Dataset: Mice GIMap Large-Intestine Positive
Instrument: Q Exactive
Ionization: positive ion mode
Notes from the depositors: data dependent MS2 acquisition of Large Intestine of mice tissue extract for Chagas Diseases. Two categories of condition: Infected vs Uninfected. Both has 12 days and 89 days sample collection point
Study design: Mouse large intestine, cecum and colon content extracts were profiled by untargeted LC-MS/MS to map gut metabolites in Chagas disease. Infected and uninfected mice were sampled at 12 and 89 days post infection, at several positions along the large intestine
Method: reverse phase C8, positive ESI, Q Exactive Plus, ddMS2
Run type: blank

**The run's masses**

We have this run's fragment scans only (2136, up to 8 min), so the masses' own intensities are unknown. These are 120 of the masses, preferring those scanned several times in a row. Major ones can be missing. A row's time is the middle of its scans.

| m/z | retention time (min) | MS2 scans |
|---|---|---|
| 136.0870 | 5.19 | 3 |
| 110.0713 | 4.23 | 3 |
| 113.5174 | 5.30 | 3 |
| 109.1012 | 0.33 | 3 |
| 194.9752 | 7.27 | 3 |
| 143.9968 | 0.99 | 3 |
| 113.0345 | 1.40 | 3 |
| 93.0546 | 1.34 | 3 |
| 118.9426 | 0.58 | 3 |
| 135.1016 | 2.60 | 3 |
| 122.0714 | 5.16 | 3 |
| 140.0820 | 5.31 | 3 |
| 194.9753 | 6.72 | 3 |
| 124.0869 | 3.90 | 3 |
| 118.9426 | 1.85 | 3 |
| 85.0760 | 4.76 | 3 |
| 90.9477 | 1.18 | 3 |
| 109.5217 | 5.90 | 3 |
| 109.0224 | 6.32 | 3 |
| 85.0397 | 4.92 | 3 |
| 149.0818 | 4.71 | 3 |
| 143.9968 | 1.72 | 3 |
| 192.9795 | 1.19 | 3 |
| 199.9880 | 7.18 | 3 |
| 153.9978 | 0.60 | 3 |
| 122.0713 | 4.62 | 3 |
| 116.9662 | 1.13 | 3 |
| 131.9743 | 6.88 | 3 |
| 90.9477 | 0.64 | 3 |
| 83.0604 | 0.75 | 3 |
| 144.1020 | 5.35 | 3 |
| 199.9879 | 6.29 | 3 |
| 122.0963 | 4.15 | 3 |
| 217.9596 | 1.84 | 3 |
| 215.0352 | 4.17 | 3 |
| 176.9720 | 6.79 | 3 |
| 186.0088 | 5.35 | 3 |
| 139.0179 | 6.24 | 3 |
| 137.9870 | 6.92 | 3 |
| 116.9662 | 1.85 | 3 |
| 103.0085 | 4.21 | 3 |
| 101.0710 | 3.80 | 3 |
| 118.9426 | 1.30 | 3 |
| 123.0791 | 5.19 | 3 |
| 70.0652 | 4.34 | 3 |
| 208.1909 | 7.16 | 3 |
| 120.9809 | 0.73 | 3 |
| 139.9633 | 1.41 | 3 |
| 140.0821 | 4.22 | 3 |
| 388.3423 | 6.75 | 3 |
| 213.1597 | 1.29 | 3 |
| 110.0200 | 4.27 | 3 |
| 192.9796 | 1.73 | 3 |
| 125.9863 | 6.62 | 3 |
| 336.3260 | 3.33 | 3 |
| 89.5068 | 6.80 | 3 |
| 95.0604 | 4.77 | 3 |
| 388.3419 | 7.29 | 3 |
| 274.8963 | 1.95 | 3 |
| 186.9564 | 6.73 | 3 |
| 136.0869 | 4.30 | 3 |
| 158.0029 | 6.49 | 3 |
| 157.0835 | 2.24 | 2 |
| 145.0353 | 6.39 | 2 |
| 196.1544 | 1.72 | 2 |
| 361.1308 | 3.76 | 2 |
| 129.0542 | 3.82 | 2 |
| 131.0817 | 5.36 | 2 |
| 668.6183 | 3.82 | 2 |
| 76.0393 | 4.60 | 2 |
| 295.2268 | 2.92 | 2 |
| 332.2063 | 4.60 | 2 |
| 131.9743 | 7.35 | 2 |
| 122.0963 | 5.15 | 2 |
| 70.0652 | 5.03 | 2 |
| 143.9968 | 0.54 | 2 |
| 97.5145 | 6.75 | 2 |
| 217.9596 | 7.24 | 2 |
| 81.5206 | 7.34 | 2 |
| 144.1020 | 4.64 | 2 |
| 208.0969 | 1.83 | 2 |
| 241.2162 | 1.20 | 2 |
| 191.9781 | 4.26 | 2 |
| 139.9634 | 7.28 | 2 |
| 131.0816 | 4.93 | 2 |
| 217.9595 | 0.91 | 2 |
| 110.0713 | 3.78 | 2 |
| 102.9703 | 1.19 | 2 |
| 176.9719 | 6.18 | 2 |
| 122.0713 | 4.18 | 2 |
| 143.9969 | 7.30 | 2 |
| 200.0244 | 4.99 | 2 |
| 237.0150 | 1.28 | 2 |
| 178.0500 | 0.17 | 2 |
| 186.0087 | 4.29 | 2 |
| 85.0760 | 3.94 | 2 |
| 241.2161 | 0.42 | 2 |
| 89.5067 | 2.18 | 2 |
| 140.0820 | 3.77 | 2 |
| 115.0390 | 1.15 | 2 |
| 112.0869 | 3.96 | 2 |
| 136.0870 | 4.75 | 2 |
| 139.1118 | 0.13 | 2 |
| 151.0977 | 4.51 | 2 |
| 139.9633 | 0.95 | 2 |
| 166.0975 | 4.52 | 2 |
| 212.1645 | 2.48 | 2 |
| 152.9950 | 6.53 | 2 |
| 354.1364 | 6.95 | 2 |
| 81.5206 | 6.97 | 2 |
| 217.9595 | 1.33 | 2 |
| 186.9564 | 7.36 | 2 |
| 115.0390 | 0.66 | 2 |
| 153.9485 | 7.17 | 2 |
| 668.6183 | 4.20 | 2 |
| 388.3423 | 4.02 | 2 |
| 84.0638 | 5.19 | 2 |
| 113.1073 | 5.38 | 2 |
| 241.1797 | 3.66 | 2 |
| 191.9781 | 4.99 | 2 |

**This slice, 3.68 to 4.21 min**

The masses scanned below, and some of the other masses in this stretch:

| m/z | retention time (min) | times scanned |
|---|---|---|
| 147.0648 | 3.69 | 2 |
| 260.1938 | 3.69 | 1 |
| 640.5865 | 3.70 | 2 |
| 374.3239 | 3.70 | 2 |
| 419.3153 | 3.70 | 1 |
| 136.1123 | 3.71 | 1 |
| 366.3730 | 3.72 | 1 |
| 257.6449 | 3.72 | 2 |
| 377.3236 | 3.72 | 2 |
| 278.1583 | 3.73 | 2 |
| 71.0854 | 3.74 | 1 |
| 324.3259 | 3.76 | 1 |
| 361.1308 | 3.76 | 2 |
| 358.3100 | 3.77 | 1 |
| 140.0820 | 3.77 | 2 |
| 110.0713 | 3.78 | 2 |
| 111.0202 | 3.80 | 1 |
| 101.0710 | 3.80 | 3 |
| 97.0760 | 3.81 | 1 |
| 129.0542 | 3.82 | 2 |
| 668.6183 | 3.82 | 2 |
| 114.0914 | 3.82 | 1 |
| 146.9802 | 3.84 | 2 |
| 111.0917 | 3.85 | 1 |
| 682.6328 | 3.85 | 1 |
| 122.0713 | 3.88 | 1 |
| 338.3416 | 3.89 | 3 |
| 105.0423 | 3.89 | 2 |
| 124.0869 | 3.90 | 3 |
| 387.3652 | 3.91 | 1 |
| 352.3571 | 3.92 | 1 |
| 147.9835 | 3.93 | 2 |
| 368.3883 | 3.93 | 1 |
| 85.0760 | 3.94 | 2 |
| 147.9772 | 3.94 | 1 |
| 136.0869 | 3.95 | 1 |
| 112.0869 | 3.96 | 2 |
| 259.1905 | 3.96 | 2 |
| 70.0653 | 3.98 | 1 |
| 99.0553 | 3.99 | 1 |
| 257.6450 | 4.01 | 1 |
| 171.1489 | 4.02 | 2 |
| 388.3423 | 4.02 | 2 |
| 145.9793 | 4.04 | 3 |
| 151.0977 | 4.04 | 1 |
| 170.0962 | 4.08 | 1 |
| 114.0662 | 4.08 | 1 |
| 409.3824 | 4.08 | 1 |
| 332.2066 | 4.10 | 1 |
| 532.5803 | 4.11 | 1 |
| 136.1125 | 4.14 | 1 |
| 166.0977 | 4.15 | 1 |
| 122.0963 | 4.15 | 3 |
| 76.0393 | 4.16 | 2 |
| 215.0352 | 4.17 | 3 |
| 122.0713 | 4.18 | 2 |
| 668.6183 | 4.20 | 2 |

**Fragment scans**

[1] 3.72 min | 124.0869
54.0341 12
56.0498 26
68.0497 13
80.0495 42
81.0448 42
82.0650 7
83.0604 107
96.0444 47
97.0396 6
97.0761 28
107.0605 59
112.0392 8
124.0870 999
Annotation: The ion is C6H10N3+.
Assigned peaks:
54.0341: C3H4N+ loss of C3H6N2
56.0498: C3H6N+ loss of C3H4N2
68.0497: C4H6N+ loss of C2H4N2
80.0495: C5H6N+ loss of CH4N2
81.0448: C4H5N2+ loss of C2H5N
82.0650: C5H8N+ loss of CH2N2
83.0604: C4H7N2+ loss of C2H3N
97.0761: C5H9N2+ loss of HCN
107.0605: C6H7N2+ loss of NH3
124.0870: C6H10N3+ (precursor)

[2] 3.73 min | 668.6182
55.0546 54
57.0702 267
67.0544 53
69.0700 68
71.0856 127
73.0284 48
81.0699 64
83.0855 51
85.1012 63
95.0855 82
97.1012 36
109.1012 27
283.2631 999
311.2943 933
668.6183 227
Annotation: Ion formula probably C41H82NO5+.
Assigned peaks:
55.0546: C4H7+
57.0702: C4H9+
67.0544: C5H7+
69.0700: C5H9+
71.0856: C5H11+
73.0284: C3H5O2+
81.0699: C6H9+
83.0855: C6H11+
85.1012: C6H13+
95.0855: C7H11+
283.2631: C18H35O2+
311.2943: C20H39O2+
668.6183: C41H82NO5+ (precursor)

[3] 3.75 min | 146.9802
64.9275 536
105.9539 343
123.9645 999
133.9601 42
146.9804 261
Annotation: Likely inorganic or metal-containing ion.

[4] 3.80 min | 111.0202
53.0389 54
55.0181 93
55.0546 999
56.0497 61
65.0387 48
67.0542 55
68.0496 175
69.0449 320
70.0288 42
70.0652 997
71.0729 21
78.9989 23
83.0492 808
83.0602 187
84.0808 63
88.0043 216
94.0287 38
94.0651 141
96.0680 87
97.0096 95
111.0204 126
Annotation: Fragments with one fitting formula: 55.0181 C3H3O+.

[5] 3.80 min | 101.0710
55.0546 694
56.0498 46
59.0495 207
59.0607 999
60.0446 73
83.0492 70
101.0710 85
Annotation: Likely formula C4H8N2O ([M+H]+, ion C4H9N2O+).
Assigned peaks:
56.0498: C3H6N+ loss of CH3NO
59.0495: C3H7O+ loss of CH2N2
59.0607: C2H7N2+ loss of C2H2O
60.0446: C2H6NO+ loss of C2H3N
101.0710: C4H9N2O+ (precursor)

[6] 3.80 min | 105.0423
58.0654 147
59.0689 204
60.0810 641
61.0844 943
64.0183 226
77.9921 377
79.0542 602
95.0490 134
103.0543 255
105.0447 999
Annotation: No annotation.

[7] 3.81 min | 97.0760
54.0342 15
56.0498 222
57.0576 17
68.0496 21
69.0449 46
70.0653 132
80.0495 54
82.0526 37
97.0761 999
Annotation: The ion is C5H9N2+.
Assigned peaks:
54.0342: C3H4N+ loss of C2H5N
56.0498: C3H6N+ loss of C2H3N
68.0496: C4H6N+ loss of CH3N
69.0449: C3H5N2+ loss of C2H4
70.0653: C4H8N+ loss of HCN
80.0495: C5H6N+ loss of NH3
97.0761: C5H9N2+ (precursor)

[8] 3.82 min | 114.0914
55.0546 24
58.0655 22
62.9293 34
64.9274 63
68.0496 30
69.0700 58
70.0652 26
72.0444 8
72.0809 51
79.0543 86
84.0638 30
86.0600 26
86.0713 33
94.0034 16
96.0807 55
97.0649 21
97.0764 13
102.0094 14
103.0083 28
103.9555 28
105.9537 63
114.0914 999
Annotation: Likely formula C6H11NO ([M+H]+, ion C6H12NO+).
Ranked candidates for C6H11NO [M+H]+:
Caprolactam, OC1=NCCCCC1 (15%)
3-iminohexan-2-one, CCCC(=N)C(C)=O (6%)
2-hydroxyhexanenitrile, CCCCC(O)C#N (4%)
something else (75%)
Assigned peaks:
55.0546: C4H7+ loss of C2H5NO
58.0655: C3H8N+ loss of C3H4O
68.0496: C4H6N+ loss of C2H6O
69.0700: C5H9+ loss of CH3NO
70.0652: C4H8N+ loss of C2H4O
72.0444: C3H6NO+ loss of C3H6
72.0809: C4H10N+ loss of C2H2O
79.0543: C6H7+ loss of H2O + NH3
86.0600: C4H8NO+ loss of C2H4
96.0807: C6H10N+ loss of H2O
97.0649: C6H9O+ loss of NH3
114.0914: C6H12NO+ (precursor)

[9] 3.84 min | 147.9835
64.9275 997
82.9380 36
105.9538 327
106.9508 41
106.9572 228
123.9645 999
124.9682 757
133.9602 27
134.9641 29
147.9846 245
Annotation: Likely inorganic or metal-containing ion.

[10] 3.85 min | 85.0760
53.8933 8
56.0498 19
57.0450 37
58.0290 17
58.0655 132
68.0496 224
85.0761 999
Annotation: The ion is C4H9N2+. A better scan would help confirm this.
Assigned peaks:
56.0498: C3H6N+ loss of CH3N
57.0450: C2H5N2+ loss of C2H4
58.0655: C3H8N+ loss of HCN
68.0496: C4H6N+ loss of NH3
85.0761: C4H9N2+ (precursor)

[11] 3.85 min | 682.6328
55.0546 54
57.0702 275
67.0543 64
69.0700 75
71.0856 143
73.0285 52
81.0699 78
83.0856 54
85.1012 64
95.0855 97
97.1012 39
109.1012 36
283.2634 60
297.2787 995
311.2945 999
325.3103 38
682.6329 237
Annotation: Ion formula probably C42H84NO5+.
Assigned peaks:
55.0546: C4H7+
57.0702: C4H9+
67.0543: C5H7+
69.0700: C5H9+
71.0856: C5H11+
73.0285: C3H5O2+
81.0699: C6H9+
83.0856: C6H11+
85.1012: C6H13+
95.0855: C7H11+
283.2634: C18H35O2+
297.2787: C19H37O2+
311.2945: C20H39O2+
682.6329: C42H84NO5+ (precursor)

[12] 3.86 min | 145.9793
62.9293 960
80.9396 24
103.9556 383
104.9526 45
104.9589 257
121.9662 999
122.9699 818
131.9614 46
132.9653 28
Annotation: Likely inorganic or metal-containing ion.

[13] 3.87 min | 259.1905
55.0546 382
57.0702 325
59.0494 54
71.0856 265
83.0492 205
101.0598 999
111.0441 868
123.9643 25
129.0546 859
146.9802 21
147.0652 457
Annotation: Likely Mono(2-ethylhexyl) adipate, CCCCC(CC)COC(=O)CCCCC(=O)O or a close isomer (C14H26O4, [M+H]+). Likely class: Fatty Acyls.
Ranked candidates for C14H26O4 [M+H]+:
Mono(2-ethylhexyl) adipate, CCCCC(CC)COC(=O)CCCCC(=O)O (33%)
Diisobutyl adipate, CC(C)COC(=O)CCCCC(=O)OCC(C)C (4%)
something else (63%)
Assigned peaks:
55.0546: C4H7+
57.0702: C4H9+
59.0494: C3H7O+
71.0856: C5H11+ loss of C9H16O4
83.0492: C5H7O+ loss of C9H20O3
101.0598: C5H9O2+ loss of C9H18O2
111.0441: C6H7O2+
129.0546: C6H9O3+ loss of C8H18O
147.0652: C6H11O4+ loss of C8H16

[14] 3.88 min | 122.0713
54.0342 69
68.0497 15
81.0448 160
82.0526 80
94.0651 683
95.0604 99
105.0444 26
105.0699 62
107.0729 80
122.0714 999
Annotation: The ion is C6H8N3+.

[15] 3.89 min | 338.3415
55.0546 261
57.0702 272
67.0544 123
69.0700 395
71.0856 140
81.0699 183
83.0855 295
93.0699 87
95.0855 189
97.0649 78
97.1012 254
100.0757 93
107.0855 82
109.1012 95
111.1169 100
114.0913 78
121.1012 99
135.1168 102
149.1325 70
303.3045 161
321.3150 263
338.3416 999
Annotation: Likely formula C22H43NO ([M+H]+, ion C22H44NO+).
Assigned peaks:
55.0546: C4H7+
57.0702: C4H9+
67.0544: C5H7+
69.0700: C5H9+
71.0856: C5H11+
81.0699: C6H9+
83.0855: C6H11+
93.0699: C7H9+
95.0855: C7H11+
97.0649: C6H9O+
97.1012: C7H13+
100.0757: C5H10NO+
107.0855: C8H11+
109.1012: C8H13+
111.1169: C8H15+
114.0913: C6H12NO+
121.1012: C9H13+
135.1168: C10H15+
149.1325: C11H17+
303.3045: C22H39+ loss of H2O + NH3
321.3150: C22H41O+ loss of NH3
338.3416: C22H44NO+ (precursor)

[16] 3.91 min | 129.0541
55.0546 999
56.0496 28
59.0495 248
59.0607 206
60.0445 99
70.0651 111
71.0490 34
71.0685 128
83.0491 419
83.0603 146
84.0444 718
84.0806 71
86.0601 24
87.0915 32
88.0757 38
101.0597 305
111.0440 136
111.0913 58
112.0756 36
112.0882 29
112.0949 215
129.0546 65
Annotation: Losses from the precursor: H2O to 111.0440, CO to 101.0597, CH2O2 to 83.0491, C2H2O3 to 55.0546. Fragments with one fitting formula: 111.0440 C6H7O2+, 101.0597 C5H9O2+, 84.0444 C4H6NO+, 83.0603 C4H7N2+, 83.0491 C5H7O+, 60.0445 C2H6NO+, 59.0607 C2H7N2+, 59.0495 C3H7O+, 55.0546 C4H7+. Commonly read as 84.0444 (glutamate or glutamine fragment), though other structures fit.

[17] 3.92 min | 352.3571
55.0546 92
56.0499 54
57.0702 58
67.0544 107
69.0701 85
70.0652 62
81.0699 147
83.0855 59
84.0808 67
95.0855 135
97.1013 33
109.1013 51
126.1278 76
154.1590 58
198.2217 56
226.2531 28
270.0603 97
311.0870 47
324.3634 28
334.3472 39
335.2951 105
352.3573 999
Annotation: Ion formula probably C23H46NO+.
Assigned peaks:
55.0546: C4H7+
56.0499: C3H6N+
57.0702: C4H9+
67.0544: C5H7+
69.0701: C5H9+
70.0652: C4H8N+
81.0699: C6H9+
83.0855: C6H11+
84.0808: C5H10N+
95.0855: C7H11+
97.1013: C7H13+
109.1013: C8H13+
126.1278: C8H16N+
154.1590: C10H20N+ loss of C13H26O
198.2217: C13H28N+ loss of C10H18O
226.2531: C15H32N+ loss of C8H14O
324.3634: C22H46N+ loss of CO
334.3472: C23H44N+ loss of H2O
352.3573: C23H46NO+ (precursor)

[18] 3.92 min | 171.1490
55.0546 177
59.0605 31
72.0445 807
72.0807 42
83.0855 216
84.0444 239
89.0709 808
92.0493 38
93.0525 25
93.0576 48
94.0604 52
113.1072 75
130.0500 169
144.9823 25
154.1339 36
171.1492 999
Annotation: Likely formula C9H18N2O ([M+H]+, ion C9H19N2O+).
Ranked candidates for C9H18N2O [M+H]+:
3-Cyclohexyl-1,1-dimethylurea, CN(C)C(=O)NC1CCCCC1 (33%)
something else (67%)
Assigned peaks:
55.0546: C4H7+ loss of C5H12N2O
72.0445: C3H6NO+ loss of C6H13N
72.0807: C4H10N+ loss of C5H9NO
83.0855: C6H11+ loss of C3H8N2O
84.0444: C4H6NO+ loss of C5H13N
89.0709: C3H9N2O+ loss of C6H10
92.0493: C6H6N+
113.1072: C6H13N2+ loss of C3H6O
171.1492: C9H19N2O+ (precursor)

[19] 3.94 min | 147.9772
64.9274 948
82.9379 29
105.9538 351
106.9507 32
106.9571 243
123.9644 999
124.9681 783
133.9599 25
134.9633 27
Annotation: Likely inorganic or metal-containing ion.

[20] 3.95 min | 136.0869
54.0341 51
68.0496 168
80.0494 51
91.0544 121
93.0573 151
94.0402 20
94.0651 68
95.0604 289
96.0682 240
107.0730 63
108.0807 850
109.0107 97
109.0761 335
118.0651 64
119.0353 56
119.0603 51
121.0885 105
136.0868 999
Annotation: The ion is C7H10N3+.
Assigned peaks:
54.0341: C3H4N+ loss of C4H6N2
68.0496: C4H6N+ loss of C3H4N2
80.0494: C5H6N+ loss of C2H4N2
93.0573: C6H7N+•
94.0651: C6H8N+ loss of CH2N2
95.0604: C5H7N2+ loss of C2H3N
109.0761: C6H9N2+ loss of HCN
119.0603: C7H7N2+ loss of NH3
136.0868: C7H10N3+ (precursor)

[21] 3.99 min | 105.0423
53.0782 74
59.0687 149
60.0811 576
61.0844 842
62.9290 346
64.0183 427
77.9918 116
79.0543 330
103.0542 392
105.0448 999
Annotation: Not annotated.

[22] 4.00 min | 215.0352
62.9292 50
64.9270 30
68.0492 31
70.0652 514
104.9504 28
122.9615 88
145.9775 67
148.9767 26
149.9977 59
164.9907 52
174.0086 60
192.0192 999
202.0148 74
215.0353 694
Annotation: Probably not a sample metabolite as such: iron adduct ion, FeC6H13N3O2+.

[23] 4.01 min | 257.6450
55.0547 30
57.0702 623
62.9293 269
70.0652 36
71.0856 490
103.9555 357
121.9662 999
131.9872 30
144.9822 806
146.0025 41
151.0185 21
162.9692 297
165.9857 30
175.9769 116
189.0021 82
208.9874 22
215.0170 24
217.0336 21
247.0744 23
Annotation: Fragments with one fitting formula: 57.0702 C4H9+.

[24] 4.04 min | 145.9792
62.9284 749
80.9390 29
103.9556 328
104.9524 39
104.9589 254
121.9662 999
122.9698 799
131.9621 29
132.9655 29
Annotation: Likely inorganic or metal-containing ion.

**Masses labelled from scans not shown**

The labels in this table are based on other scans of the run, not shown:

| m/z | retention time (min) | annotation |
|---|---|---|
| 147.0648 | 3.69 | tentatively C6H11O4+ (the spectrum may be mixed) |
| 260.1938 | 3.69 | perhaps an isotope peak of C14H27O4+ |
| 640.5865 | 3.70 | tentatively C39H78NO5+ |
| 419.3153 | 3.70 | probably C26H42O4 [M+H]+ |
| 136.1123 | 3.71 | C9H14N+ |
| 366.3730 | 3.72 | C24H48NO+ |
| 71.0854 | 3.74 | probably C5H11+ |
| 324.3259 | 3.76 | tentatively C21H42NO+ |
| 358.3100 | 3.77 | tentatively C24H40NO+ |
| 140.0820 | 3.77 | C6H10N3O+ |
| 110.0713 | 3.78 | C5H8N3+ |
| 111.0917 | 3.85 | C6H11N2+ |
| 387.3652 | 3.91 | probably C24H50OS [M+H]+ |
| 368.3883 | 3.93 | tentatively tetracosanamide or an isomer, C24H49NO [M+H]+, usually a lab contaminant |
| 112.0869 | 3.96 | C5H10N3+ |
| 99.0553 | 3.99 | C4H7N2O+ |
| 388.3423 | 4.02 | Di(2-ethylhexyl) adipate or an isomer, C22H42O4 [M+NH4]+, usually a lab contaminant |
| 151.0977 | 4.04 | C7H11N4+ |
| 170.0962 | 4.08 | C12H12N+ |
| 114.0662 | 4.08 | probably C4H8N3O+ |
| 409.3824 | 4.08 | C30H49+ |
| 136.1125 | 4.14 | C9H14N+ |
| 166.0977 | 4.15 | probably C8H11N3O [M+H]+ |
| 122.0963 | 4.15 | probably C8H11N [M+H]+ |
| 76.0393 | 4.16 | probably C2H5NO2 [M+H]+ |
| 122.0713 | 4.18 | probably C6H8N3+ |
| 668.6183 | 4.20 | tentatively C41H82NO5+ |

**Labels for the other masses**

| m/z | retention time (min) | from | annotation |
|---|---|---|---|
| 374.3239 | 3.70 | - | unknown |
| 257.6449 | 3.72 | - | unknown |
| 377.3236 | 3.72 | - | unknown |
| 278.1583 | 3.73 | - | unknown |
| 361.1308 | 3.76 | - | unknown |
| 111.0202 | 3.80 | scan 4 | unknown |
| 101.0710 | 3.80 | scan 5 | probably C4H8N2O [M+H]+ |
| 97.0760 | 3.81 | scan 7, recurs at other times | C5H9N2+ (perhaps background, or a peak's tail) |
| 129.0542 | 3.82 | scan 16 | unknown |
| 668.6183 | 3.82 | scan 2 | tentatively C41H82NO5+ |
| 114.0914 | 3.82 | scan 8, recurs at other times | probably C6H11NO [M+H]+ (perhaps background, or a peak's tail) |
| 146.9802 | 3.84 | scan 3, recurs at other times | probably an inorganic or metal-containing ion (perhaps background, or a peak's tail) |
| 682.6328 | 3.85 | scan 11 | tentatively C42H84NO5+ |
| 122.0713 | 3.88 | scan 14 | probably C6H8N3+ |
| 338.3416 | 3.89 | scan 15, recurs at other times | probably C22H43NO [M+H]+ (perhaps background, or a peak's tail) |
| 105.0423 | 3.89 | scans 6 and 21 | unknown |
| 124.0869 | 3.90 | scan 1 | C6H10N3+ |
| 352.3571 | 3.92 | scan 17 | tentatively C23H46NO+ |
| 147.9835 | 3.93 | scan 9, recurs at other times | probably an inorganic or metal-containing ion (perhaps background, or a peak's tail) |
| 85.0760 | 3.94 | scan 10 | probably C4H9N2+ |
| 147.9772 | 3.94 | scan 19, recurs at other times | probably an inorganic or metal-containing ion (perhaps background, or a peak's tail) |
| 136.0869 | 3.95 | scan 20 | C7H10N3+ |
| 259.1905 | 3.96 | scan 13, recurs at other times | likely Mono(2-ethylhexyl) adipate or an isomer, C14H26O4 [M+H]+, usually a lab contaminant (perhaps background, or a peak's tail) |
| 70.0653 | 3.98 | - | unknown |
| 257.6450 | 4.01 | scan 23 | unknown |
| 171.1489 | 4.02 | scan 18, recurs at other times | probably C9H18N2O [M+H]+ (perhaps background, or a peak's tail) |
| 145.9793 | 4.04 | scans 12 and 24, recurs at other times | probably an inorganic or metal-containing ion (perhaps background, or a peak's tail) |
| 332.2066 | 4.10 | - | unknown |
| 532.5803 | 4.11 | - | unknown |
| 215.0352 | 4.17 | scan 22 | probably an iron adduct ion |